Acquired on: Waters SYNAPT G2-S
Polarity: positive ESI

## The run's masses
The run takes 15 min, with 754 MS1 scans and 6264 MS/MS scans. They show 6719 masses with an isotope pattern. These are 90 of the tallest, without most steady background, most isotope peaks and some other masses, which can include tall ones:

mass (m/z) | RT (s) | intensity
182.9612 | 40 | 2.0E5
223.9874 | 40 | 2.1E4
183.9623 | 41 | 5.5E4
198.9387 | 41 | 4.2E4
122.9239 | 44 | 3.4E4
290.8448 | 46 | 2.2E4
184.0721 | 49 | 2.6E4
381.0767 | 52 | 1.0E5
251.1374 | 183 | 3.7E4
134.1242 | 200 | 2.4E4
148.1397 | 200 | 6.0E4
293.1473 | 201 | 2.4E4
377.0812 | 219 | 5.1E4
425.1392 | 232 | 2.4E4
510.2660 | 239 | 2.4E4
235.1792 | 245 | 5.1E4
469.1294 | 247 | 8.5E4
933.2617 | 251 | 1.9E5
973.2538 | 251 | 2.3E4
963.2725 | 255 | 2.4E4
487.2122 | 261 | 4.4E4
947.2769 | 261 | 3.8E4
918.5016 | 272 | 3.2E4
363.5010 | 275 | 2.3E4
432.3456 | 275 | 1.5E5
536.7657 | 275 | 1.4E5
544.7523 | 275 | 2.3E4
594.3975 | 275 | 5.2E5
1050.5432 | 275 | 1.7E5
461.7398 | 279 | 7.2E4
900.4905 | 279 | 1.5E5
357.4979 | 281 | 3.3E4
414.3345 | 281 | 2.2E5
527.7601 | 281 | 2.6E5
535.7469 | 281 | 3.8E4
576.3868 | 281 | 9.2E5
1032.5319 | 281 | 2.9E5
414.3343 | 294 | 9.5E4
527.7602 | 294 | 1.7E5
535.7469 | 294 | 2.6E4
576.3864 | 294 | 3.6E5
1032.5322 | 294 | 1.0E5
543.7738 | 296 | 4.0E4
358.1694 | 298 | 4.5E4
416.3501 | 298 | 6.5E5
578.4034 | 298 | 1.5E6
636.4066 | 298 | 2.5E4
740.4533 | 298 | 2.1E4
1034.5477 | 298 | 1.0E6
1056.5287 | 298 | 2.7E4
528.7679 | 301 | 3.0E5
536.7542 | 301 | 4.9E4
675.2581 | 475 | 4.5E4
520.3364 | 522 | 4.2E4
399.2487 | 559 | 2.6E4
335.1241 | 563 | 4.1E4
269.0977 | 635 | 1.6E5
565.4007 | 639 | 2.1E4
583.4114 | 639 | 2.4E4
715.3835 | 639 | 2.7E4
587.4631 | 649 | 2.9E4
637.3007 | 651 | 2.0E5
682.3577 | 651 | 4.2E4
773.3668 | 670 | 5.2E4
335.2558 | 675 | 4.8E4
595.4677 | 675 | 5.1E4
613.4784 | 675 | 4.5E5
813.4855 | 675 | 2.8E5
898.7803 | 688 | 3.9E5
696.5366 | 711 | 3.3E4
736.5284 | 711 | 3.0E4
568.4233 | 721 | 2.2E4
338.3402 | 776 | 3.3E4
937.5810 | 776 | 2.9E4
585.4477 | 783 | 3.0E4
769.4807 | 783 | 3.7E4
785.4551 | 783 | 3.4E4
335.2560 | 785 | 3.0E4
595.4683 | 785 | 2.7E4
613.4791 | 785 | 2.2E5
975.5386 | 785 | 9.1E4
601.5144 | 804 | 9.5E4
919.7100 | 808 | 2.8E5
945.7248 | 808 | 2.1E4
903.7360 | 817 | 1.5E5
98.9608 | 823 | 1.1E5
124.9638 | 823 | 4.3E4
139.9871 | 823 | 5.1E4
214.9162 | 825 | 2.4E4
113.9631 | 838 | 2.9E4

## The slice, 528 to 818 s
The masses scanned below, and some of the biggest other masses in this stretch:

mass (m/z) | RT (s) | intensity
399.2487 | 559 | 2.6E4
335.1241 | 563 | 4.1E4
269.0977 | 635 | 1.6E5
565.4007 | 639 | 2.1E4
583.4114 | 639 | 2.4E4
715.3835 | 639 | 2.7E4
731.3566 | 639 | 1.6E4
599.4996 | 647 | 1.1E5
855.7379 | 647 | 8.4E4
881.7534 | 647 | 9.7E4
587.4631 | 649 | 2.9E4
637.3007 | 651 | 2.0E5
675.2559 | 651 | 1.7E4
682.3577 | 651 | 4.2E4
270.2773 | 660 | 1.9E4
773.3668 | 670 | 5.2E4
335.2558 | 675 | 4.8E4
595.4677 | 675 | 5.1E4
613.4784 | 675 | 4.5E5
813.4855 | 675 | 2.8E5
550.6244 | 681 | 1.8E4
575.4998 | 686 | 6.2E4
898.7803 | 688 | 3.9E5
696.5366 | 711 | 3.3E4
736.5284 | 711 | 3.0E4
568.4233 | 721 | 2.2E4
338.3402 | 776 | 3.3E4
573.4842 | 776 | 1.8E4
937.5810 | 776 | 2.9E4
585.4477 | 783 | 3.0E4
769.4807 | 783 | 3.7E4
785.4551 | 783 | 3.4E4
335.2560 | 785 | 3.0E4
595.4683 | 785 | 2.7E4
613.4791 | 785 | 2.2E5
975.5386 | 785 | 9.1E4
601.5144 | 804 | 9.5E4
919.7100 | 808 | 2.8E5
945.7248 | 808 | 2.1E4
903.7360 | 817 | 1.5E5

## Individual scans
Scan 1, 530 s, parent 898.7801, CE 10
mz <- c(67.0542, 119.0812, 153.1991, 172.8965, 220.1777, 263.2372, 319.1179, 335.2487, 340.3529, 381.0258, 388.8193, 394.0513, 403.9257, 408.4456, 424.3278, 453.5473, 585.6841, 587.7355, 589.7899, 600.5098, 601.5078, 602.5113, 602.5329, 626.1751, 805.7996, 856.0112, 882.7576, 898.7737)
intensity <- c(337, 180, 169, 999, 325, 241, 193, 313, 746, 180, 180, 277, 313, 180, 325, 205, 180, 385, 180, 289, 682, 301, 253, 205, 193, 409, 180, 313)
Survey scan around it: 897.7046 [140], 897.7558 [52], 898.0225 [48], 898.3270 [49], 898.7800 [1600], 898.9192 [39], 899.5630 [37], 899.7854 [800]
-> Best ion formula, uncertain: C57H104NO6+. Some main peaks are unassigned, so the spectrum may be mixed.

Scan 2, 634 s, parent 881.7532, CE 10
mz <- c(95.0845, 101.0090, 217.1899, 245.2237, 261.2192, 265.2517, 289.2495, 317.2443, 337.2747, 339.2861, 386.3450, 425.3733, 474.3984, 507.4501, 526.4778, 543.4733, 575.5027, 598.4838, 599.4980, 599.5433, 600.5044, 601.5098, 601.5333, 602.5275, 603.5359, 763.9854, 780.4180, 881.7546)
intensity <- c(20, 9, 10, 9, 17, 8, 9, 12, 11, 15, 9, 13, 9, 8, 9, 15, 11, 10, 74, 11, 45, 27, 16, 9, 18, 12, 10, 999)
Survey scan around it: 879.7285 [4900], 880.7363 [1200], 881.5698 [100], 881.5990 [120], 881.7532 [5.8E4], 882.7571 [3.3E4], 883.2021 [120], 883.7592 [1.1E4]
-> Ion formula C57H101O6+; adduct and structure open. A better scan would help confirm this.

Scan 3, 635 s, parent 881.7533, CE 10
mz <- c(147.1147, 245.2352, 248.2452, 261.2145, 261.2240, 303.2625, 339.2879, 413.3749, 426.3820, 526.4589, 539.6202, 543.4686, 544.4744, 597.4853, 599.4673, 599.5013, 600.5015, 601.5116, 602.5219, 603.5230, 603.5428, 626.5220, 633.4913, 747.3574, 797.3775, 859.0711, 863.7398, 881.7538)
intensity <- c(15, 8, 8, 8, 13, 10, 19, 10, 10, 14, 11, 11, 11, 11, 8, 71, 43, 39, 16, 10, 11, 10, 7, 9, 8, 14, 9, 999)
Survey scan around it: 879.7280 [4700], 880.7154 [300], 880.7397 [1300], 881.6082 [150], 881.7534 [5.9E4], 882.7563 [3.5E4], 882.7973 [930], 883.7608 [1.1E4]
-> C57H101O6+; most likely C57H100O6 as [M+H]+. No structure assigned.

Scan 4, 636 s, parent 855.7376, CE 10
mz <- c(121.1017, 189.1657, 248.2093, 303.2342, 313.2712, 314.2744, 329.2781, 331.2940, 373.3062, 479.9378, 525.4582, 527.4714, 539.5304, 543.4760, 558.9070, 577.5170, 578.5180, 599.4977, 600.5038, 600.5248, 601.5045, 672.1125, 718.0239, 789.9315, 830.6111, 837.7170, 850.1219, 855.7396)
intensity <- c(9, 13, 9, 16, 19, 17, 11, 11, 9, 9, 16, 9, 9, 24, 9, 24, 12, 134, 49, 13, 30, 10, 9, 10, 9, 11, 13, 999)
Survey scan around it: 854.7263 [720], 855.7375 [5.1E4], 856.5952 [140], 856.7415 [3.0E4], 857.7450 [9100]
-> Best ion formula, uncertain: C55H99O6+.
Peaks: 121.1017 = C9H13+ | 313.2712 = C19H37O3+ | 373.3062 = C25H41O2+ | 543.4760 = C36H63O3+ | 577.5170 = C37H69O4+ | 599.4977 = C39H67O4+ | 855.7396 = precursor

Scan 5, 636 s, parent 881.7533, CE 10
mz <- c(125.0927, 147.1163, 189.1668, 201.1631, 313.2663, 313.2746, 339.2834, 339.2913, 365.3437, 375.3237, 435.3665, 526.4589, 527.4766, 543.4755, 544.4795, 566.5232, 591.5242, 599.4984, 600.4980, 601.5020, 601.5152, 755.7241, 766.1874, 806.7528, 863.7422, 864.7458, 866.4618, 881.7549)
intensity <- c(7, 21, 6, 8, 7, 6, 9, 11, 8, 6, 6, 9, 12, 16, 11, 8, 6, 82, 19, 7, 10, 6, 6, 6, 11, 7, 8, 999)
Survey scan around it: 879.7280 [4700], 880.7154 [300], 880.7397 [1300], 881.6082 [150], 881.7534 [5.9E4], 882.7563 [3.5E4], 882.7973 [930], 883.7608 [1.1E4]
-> C57H101O6+; most likely C57H100O6 as [M+H]+. No structure assigned. Estimated probability 0.91. Likely class: Glycerolipids.
Peaks: 147.1163 = C11H15+ | 201.1631 = C15H21+ | 313.2746 = C19H37O3+ | 375.3237 = C25H43O2+ | 435.3665 = C24H51O6+ | 543.4755 = C36H63O3+ | 544.4795 = C36H64O3+• | 599.4984 = C39H67O4+ | 601.5152 = C39H69O4+ | 755.7241 = C51H95O3+ | 863.7422 = C57H99O5+ | 881.7549 = precursor

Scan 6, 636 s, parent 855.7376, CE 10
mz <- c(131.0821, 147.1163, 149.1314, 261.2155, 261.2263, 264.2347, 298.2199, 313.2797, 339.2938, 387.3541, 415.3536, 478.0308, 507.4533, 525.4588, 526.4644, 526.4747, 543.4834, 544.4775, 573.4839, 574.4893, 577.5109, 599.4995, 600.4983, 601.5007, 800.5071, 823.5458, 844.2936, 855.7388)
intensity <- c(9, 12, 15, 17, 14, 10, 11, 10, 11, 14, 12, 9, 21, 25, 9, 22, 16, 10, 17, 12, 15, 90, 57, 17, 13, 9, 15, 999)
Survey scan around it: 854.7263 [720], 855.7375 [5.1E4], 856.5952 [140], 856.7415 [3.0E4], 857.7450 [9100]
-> Best ion formula, uncertain: C55H99O6+.

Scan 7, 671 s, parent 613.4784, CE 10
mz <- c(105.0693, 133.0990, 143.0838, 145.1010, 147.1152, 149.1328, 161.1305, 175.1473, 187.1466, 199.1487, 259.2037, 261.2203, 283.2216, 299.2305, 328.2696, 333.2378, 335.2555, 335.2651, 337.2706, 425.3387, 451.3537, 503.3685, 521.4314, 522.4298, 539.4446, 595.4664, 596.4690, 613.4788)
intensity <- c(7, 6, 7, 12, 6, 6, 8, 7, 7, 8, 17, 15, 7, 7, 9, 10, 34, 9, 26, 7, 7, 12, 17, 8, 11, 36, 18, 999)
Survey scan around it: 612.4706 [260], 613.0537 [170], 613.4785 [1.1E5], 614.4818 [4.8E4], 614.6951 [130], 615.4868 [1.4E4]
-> C39H65O5+; most likely C39H64O5 as [M+H]+. No structure assigned. Estimated probability 0.87. Likely class: Glycerolipids.
Peaks: 105.0693 = C8H9+ | 145.1010 = C11H13+ | 147.1152 = C11H15+ | 149.1328 = C11H17+ | 175.1473 = C13H19+ | 187.1466 = C14H19+ | 199.1487 = C15H19+ | 259.2037 = C18H27O+ | 261.2203 = C18H29O+ | 335.2555 = C21H35O3+ | 337.2706 = C21H37O3+ | 425.3387 = C29H45O2+ | 451.3537 = C31H47O2+ | 503.3685 = C31H51O5+ | 521.4314 = C36H57O2+ | 539.4446 = C36H59O3+ | 595.4664 = C39H63O4+ | 613.4788 = precursor

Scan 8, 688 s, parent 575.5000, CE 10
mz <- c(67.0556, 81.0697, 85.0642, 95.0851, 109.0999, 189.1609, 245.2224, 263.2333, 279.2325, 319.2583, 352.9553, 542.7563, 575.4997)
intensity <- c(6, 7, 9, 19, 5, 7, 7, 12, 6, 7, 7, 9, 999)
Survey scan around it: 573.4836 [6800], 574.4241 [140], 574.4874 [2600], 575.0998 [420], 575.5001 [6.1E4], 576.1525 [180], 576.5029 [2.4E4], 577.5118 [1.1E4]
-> Best ion formula, uncertain: C37H67O4+. A better scan would help confirm this.

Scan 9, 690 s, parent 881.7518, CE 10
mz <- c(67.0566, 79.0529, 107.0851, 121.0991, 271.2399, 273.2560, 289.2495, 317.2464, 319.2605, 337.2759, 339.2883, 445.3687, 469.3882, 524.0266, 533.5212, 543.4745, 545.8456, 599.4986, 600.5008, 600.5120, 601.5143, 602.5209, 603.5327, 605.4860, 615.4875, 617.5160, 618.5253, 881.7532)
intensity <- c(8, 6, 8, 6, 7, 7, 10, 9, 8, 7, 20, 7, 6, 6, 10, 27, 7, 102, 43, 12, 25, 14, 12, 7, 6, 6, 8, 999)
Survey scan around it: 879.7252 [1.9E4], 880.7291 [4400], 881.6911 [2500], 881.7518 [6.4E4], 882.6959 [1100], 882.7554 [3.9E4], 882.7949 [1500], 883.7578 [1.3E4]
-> C57H101O6+; most likely C57H100O6 as [M+H]+. No structure assigned. Estimated probability 0.74. Likely class: Glycerolipids.
Peaks: 79.0529 = C6H7+ | 107.0851 = C8H11+ | 271.2399 = C20H31+ | 273.2560 = C20H33+ | 317.2464 = C21H33O2+ | 319.2605 = C21H35O2+ | 339.2883 = C21H39O3+ | 445.3687 = C29H49O3+ | 469.3882 = C28H53O5+ | 543.4745 = C36H63O3+ | 599.4986 = C39H67O4+ | 600.5120 = C39H68O4+• | 601.5143 = C39H69O4+ | 602.5209 = C39H70O4+• | 603.5327 = C39H71O4+ | 881.7532 = precursor

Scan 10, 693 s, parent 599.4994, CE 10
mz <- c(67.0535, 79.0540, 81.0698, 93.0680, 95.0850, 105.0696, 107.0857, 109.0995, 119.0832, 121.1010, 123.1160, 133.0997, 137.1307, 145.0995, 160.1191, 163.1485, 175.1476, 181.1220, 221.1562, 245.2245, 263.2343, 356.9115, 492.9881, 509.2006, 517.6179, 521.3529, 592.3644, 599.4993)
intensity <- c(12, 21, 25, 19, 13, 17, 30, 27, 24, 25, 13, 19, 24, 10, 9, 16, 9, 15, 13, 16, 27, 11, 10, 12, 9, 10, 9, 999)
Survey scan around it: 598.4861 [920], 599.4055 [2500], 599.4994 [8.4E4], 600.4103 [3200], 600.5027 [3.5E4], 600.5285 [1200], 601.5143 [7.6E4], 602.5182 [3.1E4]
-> Best ion formula, uncertain: C39H67O4+. Estimated probability 0.57.
Peaks: 67.0535 = C5H7+ | 79.0540 = C6H7+ | 81.0698 = C6H9+ | 95.0850 = C7H11+ | 105.0696 = C8H9+ | 107.0857 = C8H11+ | 121.1010 = C9H13+ | 123.1160 = C9H15+ | 133.0997 = C10H13+ | 163.1485 = C12H19+ | 175.1476 = C13H19+ | 181.1220 = C11H17O2+ | 245.2245 = C18H29+ | 263.2343 = C18H31O+ | 599.4993 = precursor

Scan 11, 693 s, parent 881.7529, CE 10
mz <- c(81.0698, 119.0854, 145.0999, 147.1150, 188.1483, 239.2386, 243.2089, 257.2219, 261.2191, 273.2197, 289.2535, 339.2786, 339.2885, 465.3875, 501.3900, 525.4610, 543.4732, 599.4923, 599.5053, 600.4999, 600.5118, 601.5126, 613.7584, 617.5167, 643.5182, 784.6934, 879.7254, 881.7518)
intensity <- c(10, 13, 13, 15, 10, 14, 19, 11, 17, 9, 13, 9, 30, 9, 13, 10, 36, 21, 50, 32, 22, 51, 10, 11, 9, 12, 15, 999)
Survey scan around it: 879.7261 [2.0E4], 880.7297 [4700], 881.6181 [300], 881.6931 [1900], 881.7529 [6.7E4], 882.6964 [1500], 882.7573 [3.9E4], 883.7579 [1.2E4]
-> Best ion formula, uncertain: C57H101O6+.

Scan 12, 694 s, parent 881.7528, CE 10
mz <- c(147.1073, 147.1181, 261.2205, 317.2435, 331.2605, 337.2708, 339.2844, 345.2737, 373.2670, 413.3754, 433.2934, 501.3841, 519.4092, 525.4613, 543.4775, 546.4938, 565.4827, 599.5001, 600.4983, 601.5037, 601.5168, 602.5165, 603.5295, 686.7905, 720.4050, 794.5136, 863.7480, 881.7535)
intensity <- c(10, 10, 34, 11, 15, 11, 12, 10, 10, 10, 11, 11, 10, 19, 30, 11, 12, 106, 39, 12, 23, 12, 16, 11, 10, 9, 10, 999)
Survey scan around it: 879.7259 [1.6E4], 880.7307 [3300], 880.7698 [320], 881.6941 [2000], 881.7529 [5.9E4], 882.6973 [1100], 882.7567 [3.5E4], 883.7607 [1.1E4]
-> Best ion formula, uncertain: C57H101O6+.
Peaks: 261.2205 = C18H29O+ | 331.2605 = C22H35O2+ | 337.2708 = C21H37O3+ | 413.3754 = C29H49O+ | 433.2934 = C26H41O5+ | 525.4613 = C36H61O2+ | 543.4775 = C36H63O3+ | 565.4827 = C35H65O5+ | 599.5001 = C39H67O4+ | 601.5168 = C39H69O4+ | 603.5295 = C39H71O4+ | 863.7480 = C57H99O5+ | 881.7535 = precursor

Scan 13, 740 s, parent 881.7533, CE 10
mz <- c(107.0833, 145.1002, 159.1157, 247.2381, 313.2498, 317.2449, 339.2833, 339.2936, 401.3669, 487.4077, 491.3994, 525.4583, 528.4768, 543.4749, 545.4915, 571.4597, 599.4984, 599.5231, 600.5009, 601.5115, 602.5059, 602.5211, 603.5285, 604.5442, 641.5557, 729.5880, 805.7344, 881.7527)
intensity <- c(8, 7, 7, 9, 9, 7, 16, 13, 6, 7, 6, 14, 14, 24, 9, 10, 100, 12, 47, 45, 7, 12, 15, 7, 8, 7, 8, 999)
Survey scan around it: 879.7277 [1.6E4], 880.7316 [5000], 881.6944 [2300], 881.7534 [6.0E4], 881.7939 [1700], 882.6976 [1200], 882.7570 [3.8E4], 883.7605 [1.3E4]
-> C57H101O6+; most likely C57H100O6 as [M+H]+. No structure assigned. Estimated probability 0.74. Likely class: Glycerolipids.
Peaks: 145.1002 = C11H13+ | 159.1157 = C12H15+ | 313.2498 = C22H33O+ | 317.2449 = C21H33O2+ | 543.4749 = C36H63O3+ | 545.4915 = C36H65O3+ | 599.4984 = C39H67O4+ | 599.5231 = C36H71O6+ | 602.5211 = C39H70O4+• | 603.5285 = C39H71O4+ | 881.7527 = precursor

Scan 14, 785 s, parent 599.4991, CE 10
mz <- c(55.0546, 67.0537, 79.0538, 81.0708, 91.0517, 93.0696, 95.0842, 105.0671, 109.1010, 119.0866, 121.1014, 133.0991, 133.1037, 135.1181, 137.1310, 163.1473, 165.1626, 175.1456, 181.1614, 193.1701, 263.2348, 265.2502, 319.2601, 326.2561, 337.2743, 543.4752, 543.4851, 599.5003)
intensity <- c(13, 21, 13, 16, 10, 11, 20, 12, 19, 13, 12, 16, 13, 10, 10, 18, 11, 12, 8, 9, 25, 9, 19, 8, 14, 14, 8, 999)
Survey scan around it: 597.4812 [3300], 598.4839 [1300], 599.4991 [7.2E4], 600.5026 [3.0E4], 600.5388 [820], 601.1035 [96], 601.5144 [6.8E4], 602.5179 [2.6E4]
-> Best ion formula, uncertain: C39H67O4+. Estimated probability 0.57.
Peaks: 55.0546 = C4H7+ | 67.0537 = C5H7+ | 79.0538 = C6H7+ | 93.0696 = C7H9+ | 95.0842 = C7H11+ | 109.1010 = C8H13+ | 121.1014 = C9H13+ | 137.1310 = C10H17+ | 163.1473 = C12H19+ | 165.1626 = C12H21+ | 263.2348 = C18H31O+ | 265.2502 = C18H33O+ | 319.2601 = C21H35O2+ | 337.2743 = C21H37O3+ | 543.4752 = C36H63O3+ | 599.5003 = precursor

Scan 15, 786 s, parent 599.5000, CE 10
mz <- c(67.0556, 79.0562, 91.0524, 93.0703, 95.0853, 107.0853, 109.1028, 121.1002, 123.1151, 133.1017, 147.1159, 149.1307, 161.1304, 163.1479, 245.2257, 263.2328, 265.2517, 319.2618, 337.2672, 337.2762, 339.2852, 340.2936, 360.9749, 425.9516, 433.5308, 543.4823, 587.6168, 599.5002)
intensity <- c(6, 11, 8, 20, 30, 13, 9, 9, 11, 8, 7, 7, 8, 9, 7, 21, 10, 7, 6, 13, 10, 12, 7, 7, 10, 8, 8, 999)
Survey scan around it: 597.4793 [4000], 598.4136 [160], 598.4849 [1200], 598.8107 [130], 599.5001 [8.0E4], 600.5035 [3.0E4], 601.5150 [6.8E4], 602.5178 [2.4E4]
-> Best ion formula, uncertain: C39H67O4+.

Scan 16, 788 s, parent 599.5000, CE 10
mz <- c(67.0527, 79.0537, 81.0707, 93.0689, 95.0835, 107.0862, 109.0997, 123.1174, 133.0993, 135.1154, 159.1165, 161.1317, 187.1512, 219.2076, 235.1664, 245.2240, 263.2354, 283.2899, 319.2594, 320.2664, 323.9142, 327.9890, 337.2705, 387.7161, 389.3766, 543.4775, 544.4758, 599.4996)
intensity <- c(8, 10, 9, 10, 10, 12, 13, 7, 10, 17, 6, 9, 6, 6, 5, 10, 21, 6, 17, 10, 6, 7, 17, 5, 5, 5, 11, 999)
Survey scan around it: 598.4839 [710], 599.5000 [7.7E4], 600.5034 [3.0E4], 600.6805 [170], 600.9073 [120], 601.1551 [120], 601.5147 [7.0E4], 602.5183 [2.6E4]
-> Best ion formula, uncertain: C39H67O4+. Estimated probability 0.69.
Peaks: 79.0537 = C6H7+ | 93.0689 = C7H9+ | 107.0862 = C8H11+ | 109.0997 = C8H13+ | 123.1174 = C9H15+ | 135.1154 = C10H15+ | 159.1165 = C12H15+ | 161.1317 = C12H17+ | 245.2240 = C18H29+ | 263.2354 = C18H31O+ | 337.2705 = C21H37O3+ | 389.3766 = C27H49O+ | 543.4775 = C36H63O3+ | 599.4996 = precursor

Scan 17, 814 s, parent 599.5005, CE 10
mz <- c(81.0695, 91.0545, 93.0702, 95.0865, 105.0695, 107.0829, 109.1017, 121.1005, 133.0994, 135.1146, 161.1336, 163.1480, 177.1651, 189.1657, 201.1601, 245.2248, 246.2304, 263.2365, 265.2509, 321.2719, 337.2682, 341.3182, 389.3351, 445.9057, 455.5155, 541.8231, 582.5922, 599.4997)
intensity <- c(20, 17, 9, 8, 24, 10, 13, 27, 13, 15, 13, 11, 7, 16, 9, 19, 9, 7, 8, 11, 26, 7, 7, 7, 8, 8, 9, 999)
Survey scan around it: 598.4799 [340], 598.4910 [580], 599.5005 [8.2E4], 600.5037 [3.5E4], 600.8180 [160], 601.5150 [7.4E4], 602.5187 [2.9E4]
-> Best ion formula, uncertain: C39H67O4+.

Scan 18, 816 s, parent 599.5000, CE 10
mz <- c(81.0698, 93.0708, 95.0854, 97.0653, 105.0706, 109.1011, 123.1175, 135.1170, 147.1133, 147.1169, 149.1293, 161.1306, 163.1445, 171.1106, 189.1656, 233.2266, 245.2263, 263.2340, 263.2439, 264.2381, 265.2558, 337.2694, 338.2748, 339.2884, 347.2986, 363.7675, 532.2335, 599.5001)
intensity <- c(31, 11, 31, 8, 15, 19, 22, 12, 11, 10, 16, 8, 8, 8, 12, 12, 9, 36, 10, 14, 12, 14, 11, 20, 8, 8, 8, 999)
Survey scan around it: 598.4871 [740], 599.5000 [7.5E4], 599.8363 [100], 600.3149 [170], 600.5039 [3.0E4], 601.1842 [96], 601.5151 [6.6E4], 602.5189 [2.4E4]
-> Best ion formula, uncertain: C39H67O4+. A better scan would help confirm this.

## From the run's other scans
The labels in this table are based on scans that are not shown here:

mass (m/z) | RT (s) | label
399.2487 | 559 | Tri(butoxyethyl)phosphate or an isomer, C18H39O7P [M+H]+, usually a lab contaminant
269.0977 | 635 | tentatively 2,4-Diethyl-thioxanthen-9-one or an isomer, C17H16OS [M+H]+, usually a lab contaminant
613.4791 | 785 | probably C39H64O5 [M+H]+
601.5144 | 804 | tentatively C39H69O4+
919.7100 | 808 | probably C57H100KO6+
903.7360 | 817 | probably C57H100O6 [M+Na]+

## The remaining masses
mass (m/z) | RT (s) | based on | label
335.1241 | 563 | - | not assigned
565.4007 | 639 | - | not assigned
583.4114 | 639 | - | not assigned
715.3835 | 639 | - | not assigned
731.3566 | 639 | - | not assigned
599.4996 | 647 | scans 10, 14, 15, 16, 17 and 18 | tentatively C39H67O4+
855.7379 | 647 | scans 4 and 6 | tentatively C55H99O6+
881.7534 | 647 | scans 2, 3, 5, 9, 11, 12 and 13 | probably C57H100O6 [M+H]+
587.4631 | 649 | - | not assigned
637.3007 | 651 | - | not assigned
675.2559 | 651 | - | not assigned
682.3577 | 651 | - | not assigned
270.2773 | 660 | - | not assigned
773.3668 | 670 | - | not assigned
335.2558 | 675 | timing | probably an in-source fragment of the molecule that gives 613.4784 (C39H64O5)
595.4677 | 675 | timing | probably [M+H-H2O]+ of the molecule that gives 613.4784 (C39H64O5)
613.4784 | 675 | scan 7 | probably C39H64O5 [M+H]+
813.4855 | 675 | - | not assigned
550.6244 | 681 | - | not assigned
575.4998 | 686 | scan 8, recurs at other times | tentatively C37H67O4+ (perhaps background, or a peak's tail)
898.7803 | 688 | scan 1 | tentatively C57H104NO6+ (the spectrum may be mixed)
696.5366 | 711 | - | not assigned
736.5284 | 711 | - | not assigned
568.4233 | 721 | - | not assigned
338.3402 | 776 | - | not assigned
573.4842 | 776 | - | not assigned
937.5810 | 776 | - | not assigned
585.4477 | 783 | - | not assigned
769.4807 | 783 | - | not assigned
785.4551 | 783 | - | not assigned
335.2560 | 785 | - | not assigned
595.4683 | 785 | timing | probably [M+H-H2O]+ of the molecule that gives 613.4791 (C39H64O5)
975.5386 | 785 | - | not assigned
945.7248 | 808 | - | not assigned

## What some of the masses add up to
- At 675 s, 3 masses probably come from one molecule, C39H64O5: 613.4784 [M+H]+, 595.4677 [M+H-H2O]+ and 335.2558 fragment.
- At 785 s, 2 masses probably come from one molecule, C39H64O5: 613.4791 [M+H]+ and 595.4683 [M+H-H2O]+.